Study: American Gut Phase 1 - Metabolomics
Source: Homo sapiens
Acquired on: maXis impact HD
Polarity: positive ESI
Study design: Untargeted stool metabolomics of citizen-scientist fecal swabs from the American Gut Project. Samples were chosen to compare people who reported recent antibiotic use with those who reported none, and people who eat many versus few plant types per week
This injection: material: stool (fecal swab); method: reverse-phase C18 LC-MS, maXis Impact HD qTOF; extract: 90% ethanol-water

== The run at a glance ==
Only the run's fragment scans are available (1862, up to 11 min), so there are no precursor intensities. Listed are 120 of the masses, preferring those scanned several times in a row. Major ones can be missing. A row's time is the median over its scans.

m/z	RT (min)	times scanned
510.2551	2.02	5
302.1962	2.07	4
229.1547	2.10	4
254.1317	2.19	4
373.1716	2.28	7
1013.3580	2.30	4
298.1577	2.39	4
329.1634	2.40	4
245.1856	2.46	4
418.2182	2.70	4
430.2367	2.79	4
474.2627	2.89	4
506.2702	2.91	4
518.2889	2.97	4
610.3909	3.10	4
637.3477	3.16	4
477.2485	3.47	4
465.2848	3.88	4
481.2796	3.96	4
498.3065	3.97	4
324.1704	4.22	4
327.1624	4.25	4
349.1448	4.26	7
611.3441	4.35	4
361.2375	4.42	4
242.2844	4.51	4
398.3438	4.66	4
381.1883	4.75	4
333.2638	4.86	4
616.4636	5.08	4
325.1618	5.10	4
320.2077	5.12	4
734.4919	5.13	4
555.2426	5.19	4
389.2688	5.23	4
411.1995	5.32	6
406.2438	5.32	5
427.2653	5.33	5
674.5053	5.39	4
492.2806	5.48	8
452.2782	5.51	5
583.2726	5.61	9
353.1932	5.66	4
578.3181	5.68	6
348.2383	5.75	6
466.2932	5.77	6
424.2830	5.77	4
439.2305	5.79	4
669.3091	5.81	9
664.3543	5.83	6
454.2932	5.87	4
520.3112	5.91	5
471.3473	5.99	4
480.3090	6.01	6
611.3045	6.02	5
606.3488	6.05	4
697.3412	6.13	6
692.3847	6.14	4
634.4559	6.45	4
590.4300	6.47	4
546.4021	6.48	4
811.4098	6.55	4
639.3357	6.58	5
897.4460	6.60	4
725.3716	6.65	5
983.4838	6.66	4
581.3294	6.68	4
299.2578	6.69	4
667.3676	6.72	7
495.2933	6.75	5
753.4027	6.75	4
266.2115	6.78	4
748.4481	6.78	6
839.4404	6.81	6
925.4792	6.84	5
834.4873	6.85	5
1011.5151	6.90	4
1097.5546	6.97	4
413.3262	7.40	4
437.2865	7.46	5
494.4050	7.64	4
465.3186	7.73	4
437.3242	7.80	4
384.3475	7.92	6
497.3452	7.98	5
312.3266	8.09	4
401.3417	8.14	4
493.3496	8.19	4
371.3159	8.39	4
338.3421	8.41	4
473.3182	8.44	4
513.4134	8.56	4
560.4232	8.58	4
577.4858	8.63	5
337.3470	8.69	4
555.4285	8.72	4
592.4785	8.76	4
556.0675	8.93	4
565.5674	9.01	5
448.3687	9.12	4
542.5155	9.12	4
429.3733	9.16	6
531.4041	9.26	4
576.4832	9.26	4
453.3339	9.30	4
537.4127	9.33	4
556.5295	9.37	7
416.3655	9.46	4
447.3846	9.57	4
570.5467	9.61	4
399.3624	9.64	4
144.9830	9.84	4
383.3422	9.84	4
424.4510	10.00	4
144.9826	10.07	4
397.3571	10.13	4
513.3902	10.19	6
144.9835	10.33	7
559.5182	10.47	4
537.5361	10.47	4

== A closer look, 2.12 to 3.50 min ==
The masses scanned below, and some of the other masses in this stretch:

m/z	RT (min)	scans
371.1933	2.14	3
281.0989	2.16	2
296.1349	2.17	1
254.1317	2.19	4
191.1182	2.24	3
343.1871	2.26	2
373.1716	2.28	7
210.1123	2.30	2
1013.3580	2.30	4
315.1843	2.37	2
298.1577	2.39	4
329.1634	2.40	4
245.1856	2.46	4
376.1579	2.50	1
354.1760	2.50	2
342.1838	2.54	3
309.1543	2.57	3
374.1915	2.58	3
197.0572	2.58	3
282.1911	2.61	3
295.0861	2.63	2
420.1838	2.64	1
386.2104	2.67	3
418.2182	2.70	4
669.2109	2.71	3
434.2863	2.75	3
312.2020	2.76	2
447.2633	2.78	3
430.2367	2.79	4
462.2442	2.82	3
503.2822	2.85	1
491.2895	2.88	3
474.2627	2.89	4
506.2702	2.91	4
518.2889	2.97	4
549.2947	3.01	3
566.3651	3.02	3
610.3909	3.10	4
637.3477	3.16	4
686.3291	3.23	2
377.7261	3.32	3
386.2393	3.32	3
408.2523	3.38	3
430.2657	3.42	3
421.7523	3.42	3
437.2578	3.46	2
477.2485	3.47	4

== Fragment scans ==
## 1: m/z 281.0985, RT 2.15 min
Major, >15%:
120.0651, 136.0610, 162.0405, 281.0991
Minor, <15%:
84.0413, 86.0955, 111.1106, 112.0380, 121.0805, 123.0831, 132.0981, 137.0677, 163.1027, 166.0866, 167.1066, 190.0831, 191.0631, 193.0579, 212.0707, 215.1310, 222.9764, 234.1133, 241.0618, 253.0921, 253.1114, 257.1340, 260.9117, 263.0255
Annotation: Ion C10H13N6O4+, likely [M+H]+ of C10H12N6O4; structure open. Confidence 0.84.
Structure candidates for C10H12N6O4 [M+H]+, most likely first: 3-hydroxy-2-(7H-purin-6-ylcarbamoylamino)butanoic acid, CC(O)C(NC(=O)Nc1ncnc2nc[nH]c12)C(=O)O 37%; CC(O)C(NC(=O)Nc1ncnc2[nH]ncc12)C(=O)O 7%; 5-(6-aminopurin-9-yl)-3,4-dihydroxyoxolane-2-carboxamide, NC(=O)C1OC(n2cnc3c(N)ncnc32)C(O)C1O 4%; none of these 52%
Peaks: 281.0991 C10H13N6O4+ (precursor); 162.0405 C6H4N5O+; 120.0651 C4H10NO3+

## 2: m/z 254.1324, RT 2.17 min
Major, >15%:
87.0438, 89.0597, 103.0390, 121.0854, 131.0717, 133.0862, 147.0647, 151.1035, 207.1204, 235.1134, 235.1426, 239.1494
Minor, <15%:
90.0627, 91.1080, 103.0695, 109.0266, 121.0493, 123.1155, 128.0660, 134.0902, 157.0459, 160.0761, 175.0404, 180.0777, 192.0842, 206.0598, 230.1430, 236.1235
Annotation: By mass alone: 121.0854 C5H13O3+, 87.0438 C4H7O2+.

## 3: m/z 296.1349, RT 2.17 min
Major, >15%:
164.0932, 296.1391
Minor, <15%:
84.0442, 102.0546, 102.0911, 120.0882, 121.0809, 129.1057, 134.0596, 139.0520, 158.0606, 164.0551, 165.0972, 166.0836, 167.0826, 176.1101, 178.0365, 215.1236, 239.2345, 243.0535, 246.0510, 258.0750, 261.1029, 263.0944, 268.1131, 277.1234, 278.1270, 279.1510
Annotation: [M+H]+ of C12H17N5O4; a weak lead is N6,N6-Dimethyladenosine, CN(C)c1ncnc2c1ncn2C1OC(CO)C(O)C1O or something close to it. Confidence 0.55. Likely class: Purine nucleosides.
Structure candidates for C12H17N5O4 [M+H]+, most likely first: N6,N6-Dimethyladenosine, CN(C)c1ncnc2c1ncn2C1OC(CO)C(O)C1O 25%; CNc1nc(C)nc2c1ncn2C1OC(CO)C(O)C1O 7%; n6-ethyladenosine, CCNc1ncnc2c1ncn2C1OC(CO)C(O)C1O 3%; none of these 65%
Peaks: 178.0365 C6H4N5O2+; 164.0932 C7H10N5+; 102.0546 C4H8NO2+; 84.0442 C4H6NO+

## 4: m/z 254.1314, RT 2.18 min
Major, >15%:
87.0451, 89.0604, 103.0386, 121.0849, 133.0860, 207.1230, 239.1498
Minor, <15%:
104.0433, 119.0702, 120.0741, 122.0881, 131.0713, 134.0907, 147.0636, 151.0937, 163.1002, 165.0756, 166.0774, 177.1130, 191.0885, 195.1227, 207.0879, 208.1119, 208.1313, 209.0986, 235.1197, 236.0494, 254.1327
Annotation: No confident match or formula.

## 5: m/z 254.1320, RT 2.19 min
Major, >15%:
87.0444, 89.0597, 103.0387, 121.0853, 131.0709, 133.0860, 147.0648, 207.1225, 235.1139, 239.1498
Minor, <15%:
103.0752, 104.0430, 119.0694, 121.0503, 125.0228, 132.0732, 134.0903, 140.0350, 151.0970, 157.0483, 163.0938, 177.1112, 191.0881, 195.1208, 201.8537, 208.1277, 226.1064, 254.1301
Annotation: By mass alone: 119.0694 C5H11O3+.

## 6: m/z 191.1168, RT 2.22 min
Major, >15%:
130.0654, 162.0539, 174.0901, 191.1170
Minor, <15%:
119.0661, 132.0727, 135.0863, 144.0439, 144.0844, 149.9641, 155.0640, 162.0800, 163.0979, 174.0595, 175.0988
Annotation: Tentative composition C11H15N2O+. This spectrum alone may not be enough to confirm it. Confidence 0.79.
Structure candidates for C11H14N2O [M+H]+, most likely first: Tryptophanol, NC(CO)Cc1c[nH]c2ccccc12 43%; none of these 57%
Peaks: 191.1170 C11H15N2O+ (precursor); 174.0901 C11H12NO+; 130.0654 C9H8N+

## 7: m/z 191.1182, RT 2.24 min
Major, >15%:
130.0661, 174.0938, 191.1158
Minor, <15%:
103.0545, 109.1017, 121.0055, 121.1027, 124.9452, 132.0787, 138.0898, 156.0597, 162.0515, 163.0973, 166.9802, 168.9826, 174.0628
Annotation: Tentative composition C11H15N2O+. This spectrum alone may not be enough to confirm it.

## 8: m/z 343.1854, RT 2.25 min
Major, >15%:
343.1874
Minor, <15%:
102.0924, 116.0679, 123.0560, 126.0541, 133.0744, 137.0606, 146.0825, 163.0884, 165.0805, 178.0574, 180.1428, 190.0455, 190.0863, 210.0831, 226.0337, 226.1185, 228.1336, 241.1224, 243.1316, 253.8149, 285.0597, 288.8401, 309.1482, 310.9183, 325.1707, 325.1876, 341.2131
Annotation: The ion is C16H27N2O6+. A better scan would help confirm this.

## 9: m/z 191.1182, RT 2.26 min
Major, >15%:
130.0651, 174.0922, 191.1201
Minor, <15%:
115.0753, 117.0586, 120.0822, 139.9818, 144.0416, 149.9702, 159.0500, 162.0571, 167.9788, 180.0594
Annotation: Tentative composition C11H15N2O+. This spectrum alone may not be enough to confirm it. Confidence 0.84.
Structure candidates for C11H14N2O [M+H]+, most likely first: Tryptophanol, NC(CO)Cc1c[nH]c2ccccc12 43%; none of these 57%
Peaks: 130.0651 C9H8N+

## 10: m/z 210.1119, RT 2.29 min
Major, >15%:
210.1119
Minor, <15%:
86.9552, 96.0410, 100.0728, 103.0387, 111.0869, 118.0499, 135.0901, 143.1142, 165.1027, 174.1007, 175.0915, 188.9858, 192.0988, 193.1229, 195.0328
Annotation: Tentative composition C11H16NO3+.

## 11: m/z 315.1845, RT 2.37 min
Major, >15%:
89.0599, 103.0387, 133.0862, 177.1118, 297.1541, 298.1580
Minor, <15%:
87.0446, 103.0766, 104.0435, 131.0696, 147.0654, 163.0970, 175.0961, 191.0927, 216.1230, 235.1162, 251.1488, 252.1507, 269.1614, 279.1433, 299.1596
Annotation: Likely magnesium adduct ion: MgC15H31O3S+. Confidence 0.50.

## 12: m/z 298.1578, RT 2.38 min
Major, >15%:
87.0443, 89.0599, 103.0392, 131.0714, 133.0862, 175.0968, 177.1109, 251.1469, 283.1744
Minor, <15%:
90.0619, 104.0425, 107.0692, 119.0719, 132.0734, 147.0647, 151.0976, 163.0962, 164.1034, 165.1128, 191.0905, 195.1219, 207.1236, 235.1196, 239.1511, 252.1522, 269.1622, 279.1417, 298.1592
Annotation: By mass alone: 89.0599 C4H9O2+, 87.0443 C4H7O2+. Commonly read as 89.0599 (polyethylene glycol unit), though other structures fit.

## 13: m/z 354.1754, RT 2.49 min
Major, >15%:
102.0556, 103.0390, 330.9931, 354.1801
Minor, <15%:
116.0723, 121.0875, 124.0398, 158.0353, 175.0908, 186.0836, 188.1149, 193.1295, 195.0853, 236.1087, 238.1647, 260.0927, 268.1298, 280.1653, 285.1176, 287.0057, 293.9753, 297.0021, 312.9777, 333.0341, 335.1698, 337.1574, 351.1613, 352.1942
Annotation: By mass alone: 124.0398 C6H6NO2+, 103.0390 C4H7O3+, 102.0556 C4H8NO2+.

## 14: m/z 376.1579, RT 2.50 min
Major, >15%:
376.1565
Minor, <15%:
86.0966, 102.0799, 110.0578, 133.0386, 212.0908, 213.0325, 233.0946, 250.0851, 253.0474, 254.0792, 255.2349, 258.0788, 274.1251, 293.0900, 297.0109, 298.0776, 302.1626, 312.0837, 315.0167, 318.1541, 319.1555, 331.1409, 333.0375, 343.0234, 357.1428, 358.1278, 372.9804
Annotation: By mass alone: 86.0966 C5H12N+. Commonly read as 86.0966 (leucine or isoleucine immonium), though other structures fit.

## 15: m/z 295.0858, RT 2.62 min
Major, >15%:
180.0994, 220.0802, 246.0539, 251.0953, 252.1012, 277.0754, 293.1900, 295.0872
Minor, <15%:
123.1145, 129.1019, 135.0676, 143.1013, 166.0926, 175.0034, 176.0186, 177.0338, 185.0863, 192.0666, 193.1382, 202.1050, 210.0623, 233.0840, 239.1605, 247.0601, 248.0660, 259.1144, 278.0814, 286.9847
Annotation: Ion C12H15N4O3S+, likely [M+H]+ of C12H14N4O3S; structure open. A better scan would help confirm this. Confidence 0.86.
Peaks: 295.0872 C12H15N4O3S+ (precursor); 277.0754 C12H13N4O2S+; 251.0953 C11H15N4OS+; 233.0840 C11H13N4S+; 180.0994 C8H12N4O+•

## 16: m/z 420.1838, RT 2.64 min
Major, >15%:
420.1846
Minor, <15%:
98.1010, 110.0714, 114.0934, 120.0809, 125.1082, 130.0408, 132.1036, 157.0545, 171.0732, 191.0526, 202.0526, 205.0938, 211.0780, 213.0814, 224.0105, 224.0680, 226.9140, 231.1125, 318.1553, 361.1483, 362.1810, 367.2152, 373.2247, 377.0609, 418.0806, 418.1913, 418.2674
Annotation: By mass alone: 120.0809 C8H10N+. Commonly read as 120.0809 (phenylalanine immonium), though other structures fit.

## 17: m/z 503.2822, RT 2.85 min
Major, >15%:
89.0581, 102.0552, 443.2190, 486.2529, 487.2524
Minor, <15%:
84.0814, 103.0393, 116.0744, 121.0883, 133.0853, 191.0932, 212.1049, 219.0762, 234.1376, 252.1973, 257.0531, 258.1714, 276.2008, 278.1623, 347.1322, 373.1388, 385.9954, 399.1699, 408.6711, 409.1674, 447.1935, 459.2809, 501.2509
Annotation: Mass differences fit NH3 to 486.2529. By mass alone: 103.0393 C4H7O3+, 102.0552 C4H8NO2+, 84.0814 C5H10N+.

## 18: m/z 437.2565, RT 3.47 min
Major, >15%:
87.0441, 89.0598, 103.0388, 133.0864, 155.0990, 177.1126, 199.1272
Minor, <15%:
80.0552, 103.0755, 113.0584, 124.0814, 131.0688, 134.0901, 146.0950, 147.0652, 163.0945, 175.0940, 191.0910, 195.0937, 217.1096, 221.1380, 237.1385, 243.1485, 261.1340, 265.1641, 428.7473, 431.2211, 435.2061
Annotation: By mass alone: 103.0755 C5H11O2+, 103.0388 C4H7O3+, 89.0598 C4H9O2+, 87.0441 C4H7O2+. Commonly read as 89.0598 (polyethylene glycol unit), though other structures fit.

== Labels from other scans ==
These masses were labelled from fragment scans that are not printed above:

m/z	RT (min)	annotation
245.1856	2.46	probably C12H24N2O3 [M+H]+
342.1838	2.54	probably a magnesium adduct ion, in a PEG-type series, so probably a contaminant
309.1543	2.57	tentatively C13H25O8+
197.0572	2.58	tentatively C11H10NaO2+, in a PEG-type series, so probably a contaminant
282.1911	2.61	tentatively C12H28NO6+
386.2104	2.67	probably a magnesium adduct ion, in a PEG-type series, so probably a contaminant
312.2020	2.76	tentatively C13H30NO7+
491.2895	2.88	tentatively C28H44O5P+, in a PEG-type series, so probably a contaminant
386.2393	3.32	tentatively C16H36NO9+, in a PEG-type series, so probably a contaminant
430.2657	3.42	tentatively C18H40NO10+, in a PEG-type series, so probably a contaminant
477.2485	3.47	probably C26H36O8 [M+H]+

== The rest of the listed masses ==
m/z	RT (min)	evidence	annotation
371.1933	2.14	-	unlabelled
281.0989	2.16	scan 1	probably C10H12N6O4 [M+H]+
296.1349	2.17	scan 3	tentatively N6,N6-Dimethyladenosine or an isomer, C12H17N5O4 [M+H]+
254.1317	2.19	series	probably a PEG-type polymer or detergent, one of a series 44.026 Da apart in neutral mass
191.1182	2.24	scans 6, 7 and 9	tentatively C11H15N2O+
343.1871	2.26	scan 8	probably C16H27N2O6+
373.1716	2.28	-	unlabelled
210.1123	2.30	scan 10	tentatively C11H16NO3+
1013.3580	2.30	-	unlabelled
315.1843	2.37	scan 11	probably a magnesium adduct ion, in a PEG-type series, so probably a contaminant
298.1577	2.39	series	probably a PEG-type polymer or detergent, one of a series 44.026 Da apart in neutral mass
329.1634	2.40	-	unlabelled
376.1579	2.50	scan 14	unlabelled
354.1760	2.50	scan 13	unlabelled
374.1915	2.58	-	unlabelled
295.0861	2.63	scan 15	probably C12H14N4O3S [M+H]+
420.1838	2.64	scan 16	unlabelled
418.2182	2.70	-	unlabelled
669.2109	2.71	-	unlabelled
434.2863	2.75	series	probably a PEG-type polymer or detergent, one of a series 44.026 Da apart in neutral mass
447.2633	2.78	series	probably a PEG-type polymer or detergent, one of a series 44.026 Da apart in neutral mass
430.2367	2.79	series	probably a PEG-type polymer or detergent, one of a series 44.026 Da apart in neutral mass
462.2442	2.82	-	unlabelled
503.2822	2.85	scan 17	unlabelled
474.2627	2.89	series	probably a PEG-type polymer or detergent, one of a series 44.026 Da apart in neutral mass
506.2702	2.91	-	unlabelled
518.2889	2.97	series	probably a PEG-type polymer or detergent, one of a series 44.026 Da apart in neutral mass
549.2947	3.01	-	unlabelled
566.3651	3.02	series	probably a PEG-type polymer or detergent, one of a series 44.026 Da apart in neutral mass
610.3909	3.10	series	probably a PEG-type polymer or detergent, one of a series 44.026 Da apart in neutral mass
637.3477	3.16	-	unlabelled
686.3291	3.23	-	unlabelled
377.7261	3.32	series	probably a PEG-type polymer or detergent, one of a series 44.026 Da apart in neutral mass
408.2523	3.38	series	probably a PEG-type polymer or detergent, one of a series 44.026 Da apart in neutral mass
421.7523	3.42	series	probably a PEG-type polymer or detergent, one of a series 44.026 Da apart in neutral mass
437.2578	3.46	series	probably a PEG-type polymer or detergent, one of a series 44.026 Da apart in neutral mass